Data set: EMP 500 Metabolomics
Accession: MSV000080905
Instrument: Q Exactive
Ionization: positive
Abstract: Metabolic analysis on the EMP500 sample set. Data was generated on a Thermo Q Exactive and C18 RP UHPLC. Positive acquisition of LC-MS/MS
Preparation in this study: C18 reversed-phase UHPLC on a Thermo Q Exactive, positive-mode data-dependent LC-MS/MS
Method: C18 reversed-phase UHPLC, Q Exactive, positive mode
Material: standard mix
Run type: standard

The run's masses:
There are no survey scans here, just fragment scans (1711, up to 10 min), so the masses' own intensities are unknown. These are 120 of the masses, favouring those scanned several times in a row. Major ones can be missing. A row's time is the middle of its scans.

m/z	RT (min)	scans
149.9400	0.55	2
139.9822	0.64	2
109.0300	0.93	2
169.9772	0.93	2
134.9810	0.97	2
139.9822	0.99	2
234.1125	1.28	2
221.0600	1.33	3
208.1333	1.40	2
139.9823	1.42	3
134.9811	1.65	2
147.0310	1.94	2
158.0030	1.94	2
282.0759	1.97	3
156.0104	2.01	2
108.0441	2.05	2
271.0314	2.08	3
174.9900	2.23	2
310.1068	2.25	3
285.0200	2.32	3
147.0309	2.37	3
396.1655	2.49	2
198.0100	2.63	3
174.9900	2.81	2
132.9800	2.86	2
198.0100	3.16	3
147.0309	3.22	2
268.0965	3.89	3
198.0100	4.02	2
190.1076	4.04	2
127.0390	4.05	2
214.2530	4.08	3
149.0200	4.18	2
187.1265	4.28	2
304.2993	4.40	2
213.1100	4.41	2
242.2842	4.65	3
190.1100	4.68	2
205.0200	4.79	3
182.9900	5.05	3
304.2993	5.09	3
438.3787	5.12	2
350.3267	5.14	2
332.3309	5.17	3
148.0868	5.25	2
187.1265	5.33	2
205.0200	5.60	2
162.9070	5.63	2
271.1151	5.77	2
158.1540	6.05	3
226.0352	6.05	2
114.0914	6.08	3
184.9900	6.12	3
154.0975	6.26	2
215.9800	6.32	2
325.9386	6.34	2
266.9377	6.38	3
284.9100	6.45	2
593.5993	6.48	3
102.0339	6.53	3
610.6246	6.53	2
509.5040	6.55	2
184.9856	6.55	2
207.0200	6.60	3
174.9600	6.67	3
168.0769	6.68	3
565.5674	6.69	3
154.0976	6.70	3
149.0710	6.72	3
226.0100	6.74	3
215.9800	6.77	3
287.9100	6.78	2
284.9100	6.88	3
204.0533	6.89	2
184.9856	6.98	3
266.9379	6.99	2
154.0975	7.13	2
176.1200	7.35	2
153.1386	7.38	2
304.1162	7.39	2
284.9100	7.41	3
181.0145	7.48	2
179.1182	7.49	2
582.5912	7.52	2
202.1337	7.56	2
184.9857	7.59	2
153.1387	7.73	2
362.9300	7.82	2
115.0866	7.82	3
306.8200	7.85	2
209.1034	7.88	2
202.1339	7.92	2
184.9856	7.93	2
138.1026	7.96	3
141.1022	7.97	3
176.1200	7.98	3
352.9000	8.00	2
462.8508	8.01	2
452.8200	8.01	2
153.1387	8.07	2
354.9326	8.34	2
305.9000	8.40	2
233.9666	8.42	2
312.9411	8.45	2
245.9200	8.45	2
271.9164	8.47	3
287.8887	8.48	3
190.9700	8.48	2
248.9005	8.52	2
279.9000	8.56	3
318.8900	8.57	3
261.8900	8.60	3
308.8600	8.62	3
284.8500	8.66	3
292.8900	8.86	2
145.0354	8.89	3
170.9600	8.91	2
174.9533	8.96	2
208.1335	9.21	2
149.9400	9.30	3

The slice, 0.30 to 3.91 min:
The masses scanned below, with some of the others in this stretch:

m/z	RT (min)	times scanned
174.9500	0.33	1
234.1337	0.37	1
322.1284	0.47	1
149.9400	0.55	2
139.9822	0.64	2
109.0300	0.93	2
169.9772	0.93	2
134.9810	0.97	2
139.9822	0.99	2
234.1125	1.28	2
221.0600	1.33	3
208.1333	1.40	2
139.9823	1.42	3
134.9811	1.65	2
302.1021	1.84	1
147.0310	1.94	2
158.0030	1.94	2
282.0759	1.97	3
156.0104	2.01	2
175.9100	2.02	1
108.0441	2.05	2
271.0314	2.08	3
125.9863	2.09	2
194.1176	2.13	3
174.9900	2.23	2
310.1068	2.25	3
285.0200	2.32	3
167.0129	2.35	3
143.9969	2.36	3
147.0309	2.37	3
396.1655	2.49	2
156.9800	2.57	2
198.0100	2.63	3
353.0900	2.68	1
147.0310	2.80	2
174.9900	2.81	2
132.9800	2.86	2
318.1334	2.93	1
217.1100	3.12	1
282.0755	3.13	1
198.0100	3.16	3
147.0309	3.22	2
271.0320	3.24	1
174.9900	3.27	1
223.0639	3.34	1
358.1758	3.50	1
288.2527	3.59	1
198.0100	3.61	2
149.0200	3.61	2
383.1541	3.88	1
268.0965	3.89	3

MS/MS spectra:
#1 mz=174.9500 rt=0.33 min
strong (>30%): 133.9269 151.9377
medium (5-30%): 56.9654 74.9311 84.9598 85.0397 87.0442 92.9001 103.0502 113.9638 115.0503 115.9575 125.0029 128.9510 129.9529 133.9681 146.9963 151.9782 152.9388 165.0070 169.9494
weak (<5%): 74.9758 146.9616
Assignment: Reads as inorganic or metal-containing ion.

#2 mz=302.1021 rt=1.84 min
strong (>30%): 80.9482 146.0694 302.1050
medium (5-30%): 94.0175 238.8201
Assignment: C11H21NNaO5S+; most likely C11H21NO5S as [M+Na]+. No structure assigned. This ion alone may not settle the call.

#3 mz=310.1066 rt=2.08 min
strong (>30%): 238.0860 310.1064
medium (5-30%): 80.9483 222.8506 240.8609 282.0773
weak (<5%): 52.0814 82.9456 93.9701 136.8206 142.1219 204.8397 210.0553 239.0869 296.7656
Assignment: Ion formula C18H16NO4+; adduct and structure open. This scan alone may not settle the call.
Possible structures for C18H15NO4 [M+H]+ (probability):
  ethyl 4-(1,3-dioxo-4H-isoquinolin-2-yl)benzoate, CCOC(=O)c1ccc(N2C(=O)Cc3ccccc3C2=O)cc1: 0.07
  ethyl 2-(4-hydroxyphenyl)-4-oxoquinoline-1-carboxylate, CCOC(=O)n1c(-c2ccc(O)cc2)cc(=O)c2ccccc21: 0.03
  ethyl N-(2-oxo-3-phenylchromen-7-yl)carbamate, CCOC(=O)Nc1ccc2cc(-c3ccccc3)c(=O)oc2c1: 0.03
  other: 0.87
Peaks:
  m/z 210.0553 C13H8NO2+
  m/z 238.0860 C15H12NO2+
  m/z 282.0773 C16H12NO4+
  m/z 310.1064 C18H16NO4+ precursor

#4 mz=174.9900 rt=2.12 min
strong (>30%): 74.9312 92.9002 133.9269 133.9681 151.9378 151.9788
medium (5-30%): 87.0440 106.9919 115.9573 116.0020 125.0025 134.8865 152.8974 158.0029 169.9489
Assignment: Reads as inorganic or metal-containing ion.

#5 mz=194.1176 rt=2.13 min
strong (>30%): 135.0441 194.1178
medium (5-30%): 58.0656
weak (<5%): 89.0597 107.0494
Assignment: C11H16NO2+; most likely C11H16NO2 as [M]+. No structure assigned.
Possible structures for C11H16NO2 [M]+ (probability):
  (4-carboxyphenyl)methyl-trimethylazanium, C[N+](C)(C)Cc1ccc(C(=O)O)cc1: 0.57
  (3-carboxyphenyl)methyl-trimethylazanium, C[N+](C)(C)Cc1cccc(C(=O)O)c1: 0.06
  other: 0.37
Peaks:
  m/z 58.0656 C3H8N+
  m/z 107.0494 C7H7O+
  m/z 135.0441 C8H7O2+
  m/z 194.1178 C11H16NO2+ precursor

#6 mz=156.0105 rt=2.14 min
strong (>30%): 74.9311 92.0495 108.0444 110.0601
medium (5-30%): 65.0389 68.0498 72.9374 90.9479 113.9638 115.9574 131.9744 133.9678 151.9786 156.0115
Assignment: C6H6NO2S+; most likely C6H5NO2S as [M+H]+. No structure assigned.
Peaks:
  m/z 65.0389 C5H5+
  m/z 68.0498 C4H6N+
  m/z 92.0495 C6H6N+
  m/z 108.0444 C6H6NO+
  m/z 113.9638 C3NO2S+
  m/z 156.0115 C6H6NO2S+ precursor

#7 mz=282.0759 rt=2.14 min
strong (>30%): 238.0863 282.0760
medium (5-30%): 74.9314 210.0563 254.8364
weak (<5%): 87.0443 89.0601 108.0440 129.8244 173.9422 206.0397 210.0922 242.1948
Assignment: C16H12NO4+; most likely C16H11NO4 as [M+H]+. No structure assigned. This scan alone may not settle the call.
Peaks:
  m/z 108.0440 C6H6NO+
  m/z 210.0922 C14H12NO+
  m/z 238.0863 C15H12NO2+
  m/z 282.0760 C16H12NO4+ precursor

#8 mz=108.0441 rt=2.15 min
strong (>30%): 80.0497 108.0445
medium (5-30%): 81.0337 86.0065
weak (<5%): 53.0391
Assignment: C6H6NO+; most likely C6H5NO as [M+H]+. No structure assigned.
Peaks:
  m/z 53.0391 C4H5+
  m/z 80.0497 C5H6N+
  m/z 81.0337 C5H5O+
  m/z 108.0445 C6H6NO+ precursor

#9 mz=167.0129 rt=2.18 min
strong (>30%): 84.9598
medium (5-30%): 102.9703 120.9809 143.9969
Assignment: Reads as inorganic or metal-containing ion.

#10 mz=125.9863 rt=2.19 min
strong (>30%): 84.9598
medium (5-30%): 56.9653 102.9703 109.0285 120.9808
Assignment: Likely calcium adduct ion: CaC3H4NO2+.

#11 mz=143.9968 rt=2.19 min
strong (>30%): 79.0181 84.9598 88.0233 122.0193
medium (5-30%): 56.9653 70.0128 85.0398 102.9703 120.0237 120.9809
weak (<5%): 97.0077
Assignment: Unassigned.

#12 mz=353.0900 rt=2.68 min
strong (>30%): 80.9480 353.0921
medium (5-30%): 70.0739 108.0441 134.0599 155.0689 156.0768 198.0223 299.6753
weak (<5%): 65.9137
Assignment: Tentative composition C14H17N4O5S+.
Peaks:
  m/z 108.0441 C6H6NO+
  m/z 134.0599 C8H8NO+
  m/z 155.0689 C6H9N3O2+•
  m/z 156.0768 C6H10N3O2+
  m/z 198.0223 C8H8NO3S+
  m/z 353.0921 C14H17N4O5S+ precursor

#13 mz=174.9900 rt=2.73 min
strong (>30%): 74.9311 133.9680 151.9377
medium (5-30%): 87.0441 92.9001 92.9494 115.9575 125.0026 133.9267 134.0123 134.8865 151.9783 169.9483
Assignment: Reads as inorganic or metal-containing ion.

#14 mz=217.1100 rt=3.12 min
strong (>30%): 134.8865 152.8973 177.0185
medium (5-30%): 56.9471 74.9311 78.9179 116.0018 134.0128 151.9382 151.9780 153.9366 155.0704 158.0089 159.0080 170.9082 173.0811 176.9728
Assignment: Unknown.

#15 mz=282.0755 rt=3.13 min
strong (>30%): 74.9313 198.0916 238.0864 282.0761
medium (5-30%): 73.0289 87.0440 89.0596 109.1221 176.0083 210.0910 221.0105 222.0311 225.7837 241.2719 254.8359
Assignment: C16H12NO4+; most likely C16H11NO4 as [M+H]+. No structure assigned.
Peaks:
  m/z 73.0289 C3H5O2+
  m/z 198.0916 C13H12NO+
  m/z 210.0910 C14H12NO+
  m/z 238.0864 C15H12NO2+
  m/z 282.0761 C16H12NO4+ precursor

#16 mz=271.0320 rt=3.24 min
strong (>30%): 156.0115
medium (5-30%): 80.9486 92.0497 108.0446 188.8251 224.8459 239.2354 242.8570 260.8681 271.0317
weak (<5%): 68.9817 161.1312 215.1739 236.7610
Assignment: Unknown.

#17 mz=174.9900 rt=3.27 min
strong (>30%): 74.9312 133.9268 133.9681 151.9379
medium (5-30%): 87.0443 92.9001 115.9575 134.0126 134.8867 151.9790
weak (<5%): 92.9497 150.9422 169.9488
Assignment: Reads as inorganic or metal-containing ion.

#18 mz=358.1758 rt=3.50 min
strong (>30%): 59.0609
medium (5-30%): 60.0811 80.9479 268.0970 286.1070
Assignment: Ranked ion formulas (unconfirmed): C19H24N3O4+ 0.87. If right, neutral C19H23N3O4, [M+H]+. Under C19H24N3O4+: fragment formulas: 286.1070 C16H16NO4+, 268.0970 C16H14NO3+, 60.0811 C3H10N+, 59.0609 C2H7N2+.

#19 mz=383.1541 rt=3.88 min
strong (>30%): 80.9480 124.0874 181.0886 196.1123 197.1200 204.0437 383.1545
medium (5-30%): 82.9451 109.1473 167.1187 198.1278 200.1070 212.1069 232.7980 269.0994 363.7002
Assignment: C20H23N4O2S+; most likely C20H22N4O2S as [M+H]+. No structure assigned. Likely class: Benzene and substituted derivatives.
Peaks:
  m/z 124.0874 C6H10N3+
  m/z 167.1187 C9H15N2O+
  m/z 197.1200 C14H15N+•
  m/z 198.1278 C14H16N+
  m/z 200.1070 C13H14NO+
  m/z 212.1069 C14H14NO+
  m/z 269.0994 C17H17OS+
  m/z 383.1545 C20H23N4O2S+ precursor

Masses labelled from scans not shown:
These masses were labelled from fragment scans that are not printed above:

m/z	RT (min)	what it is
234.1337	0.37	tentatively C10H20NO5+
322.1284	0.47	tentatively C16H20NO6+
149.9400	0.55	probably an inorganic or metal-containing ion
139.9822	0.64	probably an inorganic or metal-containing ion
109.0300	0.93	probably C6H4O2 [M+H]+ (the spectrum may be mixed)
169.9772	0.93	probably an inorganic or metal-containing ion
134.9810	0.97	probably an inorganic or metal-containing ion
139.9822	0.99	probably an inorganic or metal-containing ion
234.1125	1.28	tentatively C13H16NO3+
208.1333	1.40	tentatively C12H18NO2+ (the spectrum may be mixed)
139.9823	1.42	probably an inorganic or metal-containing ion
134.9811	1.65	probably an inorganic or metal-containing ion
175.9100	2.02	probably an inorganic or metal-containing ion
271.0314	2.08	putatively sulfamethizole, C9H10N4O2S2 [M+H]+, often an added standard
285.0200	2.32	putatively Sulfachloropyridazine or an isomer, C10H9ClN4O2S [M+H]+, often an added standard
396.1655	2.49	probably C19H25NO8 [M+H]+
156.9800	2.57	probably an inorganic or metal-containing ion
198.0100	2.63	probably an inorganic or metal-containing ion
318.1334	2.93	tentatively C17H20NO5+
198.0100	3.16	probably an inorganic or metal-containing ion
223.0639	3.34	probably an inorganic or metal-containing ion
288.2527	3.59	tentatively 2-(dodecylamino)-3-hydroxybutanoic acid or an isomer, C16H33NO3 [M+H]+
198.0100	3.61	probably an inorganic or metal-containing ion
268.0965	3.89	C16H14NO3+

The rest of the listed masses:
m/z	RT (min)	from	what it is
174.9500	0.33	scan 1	probably an inorganic or metal-containing ion
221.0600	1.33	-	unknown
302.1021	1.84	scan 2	probably C11H21NO5S [M+Na]+
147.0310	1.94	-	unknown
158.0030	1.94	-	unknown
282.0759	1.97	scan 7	probably C16H11NO4 [M+H]+
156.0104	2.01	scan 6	probably C6H5NO2S [M+H]+
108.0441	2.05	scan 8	probably C6H5NO [M+H]+
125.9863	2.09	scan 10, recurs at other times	probably a calcium adduct ion (perhaps background, or a peak's tail)
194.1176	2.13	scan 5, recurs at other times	probably C11H16NO2 [M]+ (perhaps background, or a peak's tail)
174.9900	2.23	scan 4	probably an inorganic or metal-containing ion
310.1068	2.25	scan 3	probably C18H16NO4+
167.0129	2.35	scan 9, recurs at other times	probably an inorganic or metal-containing ion (perhaps background, or a peak's tail)
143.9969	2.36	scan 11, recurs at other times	unknown (perhaps background, or a peak's tail)
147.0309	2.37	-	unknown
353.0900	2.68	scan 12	tentatively C14H17N4O5S+
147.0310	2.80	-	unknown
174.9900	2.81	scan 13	probably an inorganic or metal-containing ion
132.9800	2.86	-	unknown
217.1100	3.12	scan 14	unknown
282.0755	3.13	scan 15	probably C16H11NO4 [M+H]+
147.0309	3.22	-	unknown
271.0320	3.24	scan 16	unknown
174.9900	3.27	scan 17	probably an inorganic or metal-containing ion
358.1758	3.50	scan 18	unknown
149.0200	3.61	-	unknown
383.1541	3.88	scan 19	probably C20H22N4O2S [M+H]+